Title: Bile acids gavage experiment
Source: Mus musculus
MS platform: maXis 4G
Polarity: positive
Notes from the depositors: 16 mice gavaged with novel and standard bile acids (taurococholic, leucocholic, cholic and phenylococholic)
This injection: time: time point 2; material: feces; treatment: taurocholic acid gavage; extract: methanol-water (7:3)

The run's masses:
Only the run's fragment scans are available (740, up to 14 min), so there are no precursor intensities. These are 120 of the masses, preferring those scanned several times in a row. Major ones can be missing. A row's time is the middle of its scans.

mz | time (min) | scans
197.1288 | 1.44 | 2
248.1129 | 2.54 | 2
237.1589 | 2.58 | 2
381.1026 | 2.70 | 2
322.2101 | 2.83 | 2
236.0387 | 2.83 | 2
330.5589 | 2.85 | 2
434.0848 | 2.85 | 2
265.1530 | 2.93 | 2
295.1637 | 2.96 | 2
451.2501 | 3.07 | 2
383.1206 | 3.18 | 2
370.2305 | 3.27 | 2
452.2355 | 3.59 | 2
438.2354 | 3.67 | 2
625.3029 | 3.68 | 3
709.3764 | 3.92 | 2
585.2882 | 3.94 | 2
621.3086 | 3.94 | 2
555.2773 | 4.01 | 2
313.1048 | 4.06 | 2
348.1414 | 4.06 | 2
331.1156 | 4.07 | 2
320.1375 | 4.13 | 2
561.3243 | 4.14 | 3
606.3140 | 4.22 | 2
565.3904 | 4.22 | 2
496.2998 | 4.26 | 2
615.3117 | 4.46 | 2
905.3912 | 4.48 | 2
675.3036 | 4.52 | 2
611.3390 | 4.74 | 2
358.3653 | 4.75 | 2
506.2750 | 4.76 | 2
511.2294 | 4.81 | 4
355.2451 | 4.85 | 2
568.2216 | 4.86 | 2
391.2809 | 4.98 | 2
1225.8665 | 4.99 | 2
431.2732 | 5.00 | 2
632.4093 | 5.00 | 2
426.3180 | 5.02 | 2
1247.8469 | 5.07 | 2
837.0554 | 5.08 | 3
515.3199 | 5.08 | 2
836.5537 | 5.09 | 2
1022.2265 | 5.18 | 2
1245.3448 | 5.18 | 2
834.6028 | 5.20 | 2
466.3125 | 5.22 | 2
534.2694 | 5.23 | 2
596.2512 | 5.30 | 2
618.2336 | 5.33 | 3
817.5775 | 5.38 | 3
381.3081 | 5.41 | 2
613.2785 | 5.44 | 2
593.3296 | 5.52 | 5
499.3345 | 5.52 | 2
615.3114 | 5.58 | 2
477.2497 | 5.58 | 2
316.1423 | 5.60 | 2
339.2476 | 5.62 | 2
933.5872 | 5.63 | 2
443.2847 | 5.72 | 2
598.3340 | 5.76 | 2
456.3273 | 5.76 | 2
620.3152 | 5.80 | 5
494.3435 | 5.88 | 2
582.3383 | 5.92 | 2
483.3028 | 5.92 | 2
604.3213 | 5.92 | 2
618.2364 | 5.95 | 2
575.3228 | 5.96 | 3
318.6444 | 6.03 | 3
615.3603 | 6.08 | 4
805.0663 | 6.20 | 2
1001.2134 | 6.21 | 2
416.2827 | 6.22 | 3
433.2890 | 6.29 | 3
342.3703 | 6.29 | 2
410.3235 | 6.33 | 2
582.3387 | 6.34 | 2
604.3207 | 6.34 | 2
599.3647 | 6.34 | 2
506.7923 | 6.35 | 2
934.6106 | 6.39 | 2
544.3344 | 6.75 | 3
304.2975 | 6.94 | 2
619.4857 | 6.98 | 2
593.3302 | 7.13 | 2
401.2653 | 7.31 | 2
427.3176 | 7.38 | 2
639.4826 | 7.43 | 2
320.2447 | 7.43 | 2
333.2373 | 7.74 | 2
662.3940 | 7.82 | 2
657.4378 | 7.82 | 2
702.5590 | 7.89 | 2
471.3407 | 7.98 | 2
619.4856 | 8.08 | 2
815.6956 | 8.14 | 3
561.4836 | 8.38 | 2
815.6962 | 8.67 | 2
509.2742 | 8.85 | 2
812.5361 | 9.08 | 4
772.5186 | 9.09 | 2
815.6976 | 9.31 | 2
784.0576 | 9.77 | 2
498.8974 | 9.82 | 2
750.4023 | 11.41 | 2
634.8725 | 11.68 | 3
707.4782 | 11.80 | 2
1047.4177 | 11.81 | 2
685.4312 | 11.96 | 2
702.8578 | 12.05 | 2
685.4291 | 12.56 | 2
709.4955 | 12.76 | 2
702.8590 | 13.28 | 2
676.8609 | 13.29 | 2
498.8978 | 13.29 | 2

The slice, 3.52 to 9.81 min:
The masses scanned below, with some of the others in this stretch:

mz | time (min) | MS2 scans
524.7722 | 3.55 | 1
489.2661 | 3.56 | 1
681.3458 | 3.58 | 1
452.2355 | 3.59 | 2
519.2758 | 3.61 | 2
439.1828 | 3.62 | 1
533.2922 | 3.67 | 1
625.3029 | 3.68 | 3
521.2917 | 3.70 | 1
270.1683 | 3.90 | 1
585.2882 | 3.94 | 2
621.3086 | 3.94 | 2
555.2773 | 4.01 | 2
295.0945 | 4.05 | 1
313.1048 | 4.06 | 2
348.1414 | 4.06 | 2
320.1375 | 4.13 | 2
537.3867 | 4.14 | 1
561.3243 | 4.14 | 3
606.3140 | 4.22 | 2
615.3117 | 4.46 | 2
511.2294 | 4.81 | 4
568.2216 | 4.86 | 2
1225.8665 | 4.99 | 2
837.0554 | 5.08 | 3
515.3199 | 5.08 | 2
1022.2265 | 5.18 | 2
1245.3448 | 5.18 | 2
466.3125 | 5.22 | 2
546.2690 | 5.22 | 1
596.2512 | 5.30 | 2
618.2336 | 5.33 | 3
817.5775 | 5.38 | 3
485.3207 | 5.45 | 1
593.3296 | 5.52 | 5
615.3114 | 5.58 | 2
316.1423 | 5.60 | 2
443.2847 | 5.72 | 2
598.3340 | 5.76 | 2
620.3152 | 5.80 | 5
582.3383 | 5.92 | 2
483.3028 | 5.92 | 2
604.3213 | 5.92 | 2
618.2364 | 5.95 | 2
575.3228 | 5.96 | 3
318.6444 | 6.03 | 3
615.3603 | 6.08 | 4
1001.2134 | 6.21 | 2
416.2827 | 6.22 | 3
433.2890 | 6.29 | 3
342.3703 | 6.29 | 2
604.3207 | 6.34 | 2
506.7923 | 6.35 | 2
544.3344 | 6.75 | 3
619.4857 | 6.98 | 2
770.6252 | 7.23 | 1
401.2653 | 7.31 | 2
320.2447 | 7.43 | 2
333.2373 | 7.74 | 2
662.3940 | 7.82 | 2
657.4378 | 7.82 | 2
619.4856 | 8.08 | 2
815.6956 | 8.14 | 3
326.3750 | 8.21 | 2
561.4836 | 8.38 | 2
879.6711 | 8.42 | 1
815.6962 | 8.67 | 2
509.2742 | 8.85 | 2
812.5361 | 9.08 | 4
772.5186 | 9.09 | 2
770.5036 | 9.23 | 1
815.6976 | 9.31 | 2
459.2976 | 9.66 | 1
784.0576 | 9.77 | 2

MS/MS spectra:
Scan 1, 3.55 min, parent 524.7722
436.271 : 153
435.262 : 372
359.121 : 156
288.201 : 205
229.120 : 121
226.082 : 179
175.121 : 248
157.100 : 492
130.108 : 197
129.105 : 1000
Unknown.

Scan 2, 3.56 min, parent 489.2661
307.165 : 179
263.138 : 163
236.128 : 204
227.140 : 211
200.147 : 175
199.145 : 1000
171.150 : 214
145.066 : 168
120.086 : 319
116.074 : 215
Small ions: 171.150 C9H19N2O+.

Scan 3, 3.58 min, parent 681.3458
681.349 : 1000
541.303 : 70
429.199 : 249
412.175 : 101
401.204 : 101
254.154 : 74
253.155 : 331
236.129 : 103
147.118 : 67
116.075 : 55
C35H44F3N8O3+ fits the precursor's mass; [M+H]+ of C35H43F3N8O3. Structure not assigned.

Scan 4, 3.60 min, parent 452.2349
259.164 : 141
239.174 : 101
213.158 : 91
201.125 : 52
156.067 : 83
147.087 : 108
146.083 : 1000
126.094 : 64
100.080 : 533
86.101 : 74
Tentative composition C22H34N3O7+. This scan alone may not settle the call.
Fragment ions:
  201.125 C9H17N2O3+
  146.083 C9H10N2+•

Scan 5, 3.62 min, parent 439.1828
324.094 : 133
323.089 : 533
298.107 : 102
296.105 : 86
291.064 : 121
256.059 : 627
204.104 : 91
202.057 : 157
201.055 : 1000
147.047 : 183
Ion C24H27N2O6+, likely [M+H]+ of C24H26N2O6; structure open.
Fragment ions:
  298.107 C17H16NO4+
  291.064 C18H11O4+
  256.059 C14H10NO4+
  201.055 C12H9O3+

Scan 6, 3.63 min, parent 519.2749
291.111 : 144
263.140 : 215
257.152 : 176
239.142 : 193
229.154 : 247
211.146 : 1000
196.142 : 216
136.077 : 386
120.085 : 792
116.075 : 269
Tentative composition C26H39N4O7+. This scan alone may not settle the call.

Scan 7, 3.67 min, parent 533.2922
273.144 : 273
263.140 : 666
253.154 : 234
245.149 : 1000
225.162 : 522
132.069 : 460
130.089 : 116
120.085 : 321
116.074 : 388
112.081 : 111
Tentative composition C27H41N4O7+.
Fragment ions:
  273.144 C12H21N2O5+
  263.140 C14H19N2O3+
  253.154 C13H21N2O3+
  245.149 C11H21N2O4+
  225.162 C12H21N2O2+
  132.069 C8H8N2+•

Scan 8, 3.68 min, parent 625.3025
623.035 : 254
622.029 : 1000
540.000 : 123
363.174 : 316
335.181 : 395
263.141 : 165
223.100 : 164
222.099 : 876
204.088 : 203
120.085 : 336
Tentative composition C29H45N4O11+. This scan alone may not settle the call.

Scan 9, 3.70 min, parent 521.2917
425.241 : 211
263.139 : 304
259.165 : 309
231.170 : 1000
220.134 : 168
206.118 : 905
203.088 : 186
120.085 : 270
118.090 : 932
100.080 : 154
Ion C26H41N4O7+, likely [M+H]+ of C26H40N4O7; structure open. This scan alone may not settle the call.
Fragment ions:
  425.241 C20H33N4O6+
  263.139 C14H19N2O3+
  259.165 C12H23N2O4+
  231.170 C11H23N2O3+
  220.134 C13H18NO2+
  206.118 C12H16NO2+

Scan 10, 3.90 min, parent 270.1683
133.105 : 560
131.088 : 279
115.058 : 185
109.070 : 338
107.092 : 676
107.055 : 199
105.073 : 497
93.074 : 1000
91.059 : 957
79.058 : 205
Tentative composition C14H24NO4+. Much of the strong signal is not assigned to this ion.

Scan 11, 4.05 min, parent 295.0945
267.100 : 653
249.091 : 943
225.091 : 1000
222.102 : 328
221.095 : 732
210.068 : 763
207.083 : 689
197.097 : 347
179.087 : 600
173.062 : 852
The ion is C18H15O4+.
Fragment ions:
  267.100 C17H15O3+
  249.091 C17H13O2+
  225.091 C15H13O2+
  221.095 C16H13O+
  210.068 C14H10O2+•
  197.097 C14H13O+
  179.087 C14H11+

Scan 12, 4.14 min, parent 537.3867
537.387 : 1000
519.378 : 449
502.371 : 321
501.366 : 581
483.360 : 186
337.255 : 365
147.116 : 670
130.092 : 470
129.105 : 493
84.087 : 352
The ion is C30H53N2O6+. Likely class: Steroids and steroid derivatives.
Fragment ions:
  537.387 C30H53N2O6+ (precursor)
  519.378 C30H51N2O5+
  501.366 C30H49N2O4+
  483.360 C30H47N2O3+
  147.116 C11H15+
Structure candidates for C30H52N2O6 [M+H]+, most likely first:
  Lys-CA, CC(CCC(=O)NC(CCCCN)C(=O)O)C1CCC2C3C(O)CC4CC(O)CCC4(C)C3CC(O)C12C: 0.10
  Lys-bMCA, CC(CCC(=O)NC(CCCCN)C(=O)O)C1CCC2C3C(O)C(O)C4CC(O)CCC4(C)C3CCC12C (in silico): 0.04
  CC(CCC(=O)NCCCCC(N)C(=O)O)C1CCC2C3C(O)C(O)C4CC(O)CCC4(C)C3CCC12C (in silico): 0.03
  something else: 0.83

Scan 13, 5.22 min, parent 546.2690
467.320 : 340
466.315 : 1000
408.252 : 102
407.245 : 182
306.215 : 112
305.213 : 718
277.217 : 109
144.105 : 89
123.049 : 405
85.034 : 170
Ion C26H44NO9S+, likely [M+H]+ of C26H43NO9S; structure open.
Fragment ions:
  466.315 C26H44NO6+
  277.217 C18H29O2+
  123.049 C4H11O2S+
Structure candidates for C26H43NO9S [M+H]+, most likely first:
  C[N+](C)(C)CC(CC(=O)[O-])OC(=O)CCCCCCCCCCCCc1cc(O)cc(OS(=O)(=O)O)c1 (in silico): 0.22
  something else: 0.78

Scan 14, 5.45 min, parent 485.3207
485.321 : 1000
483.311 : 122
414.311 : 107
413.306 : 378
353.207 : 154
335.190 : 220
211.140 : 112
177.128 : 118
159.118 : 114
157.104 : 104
Small ions: 159.118 C12H15+.

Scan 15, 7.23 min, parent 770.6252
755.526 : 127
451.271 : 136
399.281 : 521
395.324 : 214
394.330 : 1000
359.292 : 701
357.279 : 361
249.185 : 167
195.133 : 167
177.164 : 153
Tentative composition C48H84NO6+. Another ion of the same compound would help confirm this.

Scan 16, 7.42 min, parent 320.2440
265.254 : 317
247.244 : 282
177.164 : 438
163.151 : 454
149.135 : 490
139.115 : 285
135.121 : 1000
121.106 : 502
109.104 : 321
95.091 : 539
No annotation.

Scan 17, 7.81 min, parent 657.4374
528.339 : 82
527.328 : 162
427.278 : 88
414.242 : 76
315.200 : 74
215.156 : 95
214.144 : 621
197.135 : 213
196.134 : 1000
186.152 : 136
Ion C33H61N4O9+, likely [M+NH4]+ of C33H57N3O9; structure open. Likely class: Peptidomimetics.
Fragment ions:
  527.328 C31H45NO6+•
  414.242 C16H36N3O9+
  215.156 C14H19N2+
  214.144 C11H20NO3+
  196.134 C11H18NO2+

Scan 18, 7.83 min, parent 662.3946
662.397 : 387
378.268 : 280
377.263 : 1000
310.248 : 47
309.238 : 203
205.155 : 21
Comes out with scan 17, and the two masses fit one molecule, C33H57N3O9, as [M+NH4]+ there and [M+Na]+ here. Likely Enniatin B, CC(C)C1OC(=O)C(C(C)C)N(C)C(=O)C(C(C)C)OC(=O)C(C(C)C)N(C)C(=O)C(C(C)C)OC(=O)C(C(C)C)N(C)C1=O (C33H57N3O9, [M+Na]+). Another ion of the same compound would help confirm this.
Fragment ions:
  662.397 C33H57N3NaO9+ (precursor)
  377.263 C18H37N2O6+

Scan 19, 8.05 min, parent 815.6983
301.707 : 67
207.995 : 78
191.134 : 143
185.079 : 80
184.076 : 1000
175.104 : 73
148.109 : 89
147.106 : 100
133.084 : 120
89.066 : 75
Lipid: SM 42:1;O2 (C47H95N2O6P, [M+H]+).
Fragment ions:
  184.076 C12H10NO+

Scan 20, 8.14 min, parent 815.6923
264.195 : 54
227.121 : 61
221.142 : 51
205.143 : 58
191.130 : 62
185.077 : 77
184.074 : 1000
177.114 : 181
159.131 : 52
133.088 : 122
Fragments are those of a sphingomyelin. Mass fits SM 42:1;O2, C47H95N2O6P, as [M+H]+.
Fragment ions:
  264.195 C16H26NO2+
  184.074 C5H15NO4P+

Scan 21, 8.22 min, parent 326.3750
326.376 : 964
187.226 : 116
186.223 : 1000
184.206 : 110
[M]+ of C22H48N: Didecyl-dimethylammonium, CCCCCCCCCC[N+](C)(C)CCCCCCCCCC, or an isomer much like it. Likely class: Organonitrogen compounds.
Fragment ions:
  326.376 C22H48N+ (precursor)
  186.223 C12H28N+
  184.206 C12H26N+

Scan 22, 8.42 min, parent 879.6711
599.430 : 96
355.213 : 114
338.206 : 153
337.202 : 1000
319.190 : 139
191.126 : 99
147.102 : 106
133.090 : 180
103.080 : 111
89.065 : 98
Unknown.

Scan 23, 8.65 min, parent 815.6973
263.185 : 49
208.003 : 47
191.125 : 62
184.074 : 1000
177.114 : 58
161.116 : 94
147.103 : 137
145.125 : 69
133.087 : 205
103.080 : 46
Lipid: SM 42:1;O2 (C47H95N2O6P, [M+H]+). Sum composition; the individual chains are not resolved.
Fragment ions:
  184.074 C5H15NO4P+
  147.103 C7H15O3+

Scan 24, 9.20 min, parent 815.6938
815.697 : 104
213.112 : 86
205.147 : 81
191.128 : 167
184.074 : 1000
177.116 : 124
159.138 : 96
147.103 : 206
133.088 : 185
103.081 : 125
sphingomyelin; SM 42:1;O2; C47H95N2O6P; [M+H]+.
Fragment ions:
  815.697 C47H96N2O6P+ (precursor)
  184.074 C5H15NO4P+
  159.138 C9H19O2+
  147.103 C10H13N+•

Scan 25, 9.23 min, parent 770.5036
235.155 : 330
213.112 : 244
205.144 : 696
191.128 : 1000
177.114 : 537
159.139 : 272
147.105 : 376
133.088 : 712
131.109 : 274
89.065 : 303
Small ions: 159.139 C9H19O2+.

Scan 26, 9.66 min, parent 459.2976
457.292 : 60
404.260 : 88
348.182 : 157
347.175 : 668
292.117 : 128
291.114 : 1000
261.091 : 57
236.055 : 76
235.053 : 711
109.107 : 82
The ion is C30H39N2O2+. Another ion of the same compound would help confirm this.
Fragment ions:
  404.260 C27H34NO2+
  348.182 C22H24N2O2+•
  347.175 C22H23N2O2+
  291.114 C18H15N2O2+
  261.091 C18H13O2+

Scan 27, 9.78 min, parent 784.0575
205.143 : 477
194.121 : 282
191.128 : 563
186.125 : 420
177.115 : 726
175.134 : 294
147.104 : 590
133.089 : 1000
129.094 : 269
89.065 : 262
Unknown.

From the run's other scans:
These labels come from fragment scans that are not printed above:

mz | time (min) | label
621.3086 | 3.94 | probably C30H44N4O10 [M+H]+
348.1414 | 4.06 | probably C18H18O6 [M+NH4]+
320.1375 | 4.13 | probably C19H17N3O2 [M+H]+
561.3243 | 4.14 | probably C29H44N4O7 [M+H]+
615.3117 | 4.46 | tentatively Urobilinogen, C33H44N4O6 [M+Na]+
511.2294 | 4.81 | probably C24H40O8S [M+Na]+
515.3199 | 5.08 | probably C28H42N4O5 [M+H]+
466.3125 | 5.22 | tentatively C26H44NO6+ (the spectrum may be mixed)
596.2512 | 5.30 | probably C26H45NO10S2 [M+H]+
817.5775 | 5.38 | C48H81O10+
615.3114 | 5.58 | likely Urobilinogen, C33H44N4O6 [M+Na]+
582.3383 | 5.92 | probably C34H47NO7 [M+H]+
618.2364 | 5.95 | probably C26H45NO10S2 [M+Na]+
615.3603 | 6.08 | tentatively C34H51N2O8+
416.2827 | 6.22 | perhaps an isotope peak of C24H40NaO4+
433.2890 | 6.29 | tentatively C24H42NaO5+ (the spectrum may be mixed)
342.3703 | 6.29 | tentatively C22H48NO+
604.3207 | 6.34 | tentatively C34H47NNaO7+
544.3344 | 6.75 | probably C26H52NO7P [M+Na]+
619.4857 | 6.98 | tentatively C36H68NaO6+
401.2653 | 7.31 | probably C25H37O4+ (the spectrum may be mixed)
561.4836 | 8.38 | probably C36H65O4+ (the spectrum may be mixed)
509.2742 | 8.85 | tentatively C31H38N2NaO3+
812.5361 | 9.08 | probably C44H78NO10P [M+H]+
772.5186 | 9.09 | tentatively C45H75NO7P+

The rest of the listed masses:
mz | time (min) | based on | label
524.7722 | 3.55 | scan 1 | not assigned
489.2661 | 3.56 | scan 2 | not assigned
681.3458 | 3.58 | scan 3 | probably C35H43F3N8O3 [M+H]+
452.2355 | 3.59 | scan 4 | tentatively C22H34N3O7+
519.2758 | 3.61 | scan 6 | tentatively C26H39N4O7+
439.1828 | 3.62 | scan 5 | probably C24H26N2O6 [M+H]+
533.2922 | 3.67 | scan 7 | tentatively C27H41N4O7+
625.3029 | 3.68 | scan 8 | tentatively C29H45N4O11+
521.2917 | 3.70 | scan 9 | probably C26H40N4O7 [M+H]+
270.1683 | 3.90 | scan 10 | tentatively C14H24NO4+ (the spectrum may be mixed)
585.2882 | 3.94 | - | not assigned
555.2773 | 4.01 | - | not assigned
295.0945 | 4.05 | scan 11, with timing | probably [M+H-2H2O]+ of the molecule that gives 348.1414 (C18H18O6)
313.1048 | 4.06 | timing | probably [M+H-H2O]+ of the molecule that gives 348.1414 (C18H18O6)
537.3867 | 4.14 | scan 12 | C30H53N2O6+
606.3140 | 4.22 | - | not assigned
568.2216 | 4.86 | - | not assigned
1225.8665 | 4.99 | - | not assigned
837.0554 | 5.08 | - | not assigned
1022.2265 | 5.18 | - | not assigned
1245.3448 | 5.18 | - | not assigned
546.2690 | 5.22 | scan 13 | probably C26H43NO9S [M+H]+
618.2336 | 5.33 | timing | probably [M+Na]+ of the molecule that gives 596.2512 (C26H45NO10S2)
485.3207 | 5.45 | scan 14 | not assigned
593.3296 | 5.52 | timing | probably [M+H]+ of the molecule that gives 615.3114 (likely Urobilinogen)
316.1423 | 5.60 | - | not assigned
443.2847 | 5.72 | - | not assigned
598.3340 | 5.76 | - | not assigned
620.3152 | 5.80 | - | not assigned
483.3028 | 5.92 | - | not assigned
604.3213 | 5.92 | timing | probably [M+Na]+ of the molecule that gives 582.3383 (C34H47NO7)
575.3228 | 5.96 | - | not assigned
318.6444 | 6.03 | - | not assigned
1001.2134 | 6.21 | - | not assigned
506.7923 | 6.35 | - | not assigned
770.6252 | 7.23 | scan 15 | tentatively C48H84NO6+
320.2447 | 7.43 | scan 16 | not assigned
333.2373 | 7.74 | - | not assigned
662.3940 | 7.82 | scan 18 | likely Enniatin B, C33H57N3O9 [M+Na]+
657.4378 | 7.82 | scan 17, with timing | probably [M+NH4]+ of the molecule that gives 662.3940 (likely Enniatin B)
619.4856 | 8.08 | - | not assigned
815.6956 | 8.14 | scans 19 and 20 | SM 42:1;O2, C47H95N2O6P [M+H]+
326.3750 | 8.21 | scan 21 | Didecyl-dimethylammonium or an isomer, C22H48N [M]+, usually a lab contaminant
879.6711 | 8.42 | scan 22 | not assigned
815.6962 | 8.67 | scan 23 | SM 42:1;O2, C47H95N2O6P [M+H]+
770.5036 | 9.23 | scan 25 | not assigned
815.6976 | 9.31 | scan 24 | SM 42:1;O2, C47H95N2O6P [M+H]+
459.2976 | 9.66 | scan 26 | probably C30H39N2O2+
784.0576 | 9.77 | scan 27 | not assigned

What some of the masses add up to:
- At 4.06 min, 3 masses probably come from one molecule, C18H18O6: 348.1414 [M+NH4]+, 313.1048 [M+H-H2O]+ and 295.0945 [M+H-2H2O]+.
- At 5.30 min, 2 masses probably come from one molecule, C26H45NO10S2: 596.2512 [M+H]+ and 618.2336 [M+Na]+.
- At 5.58 min, 2 masses probably come from one molecule, likely Urobilinogen (C33H44N4O6): 615.3114 [M+Na]+ and 593.3296 [M+H]+.
- At 5.92 min, 2 masses probably come from one molecule, C34H47NO7: 582.3383 [M+H]+ and 604.3213 [M+Na]+.
- At 7.82 min, 2 masses probably come from one molecule, likely Enniatin B (C33H57N3O9): 662.3940 [M+Na]+ and 657.4378 [M+NH4]+.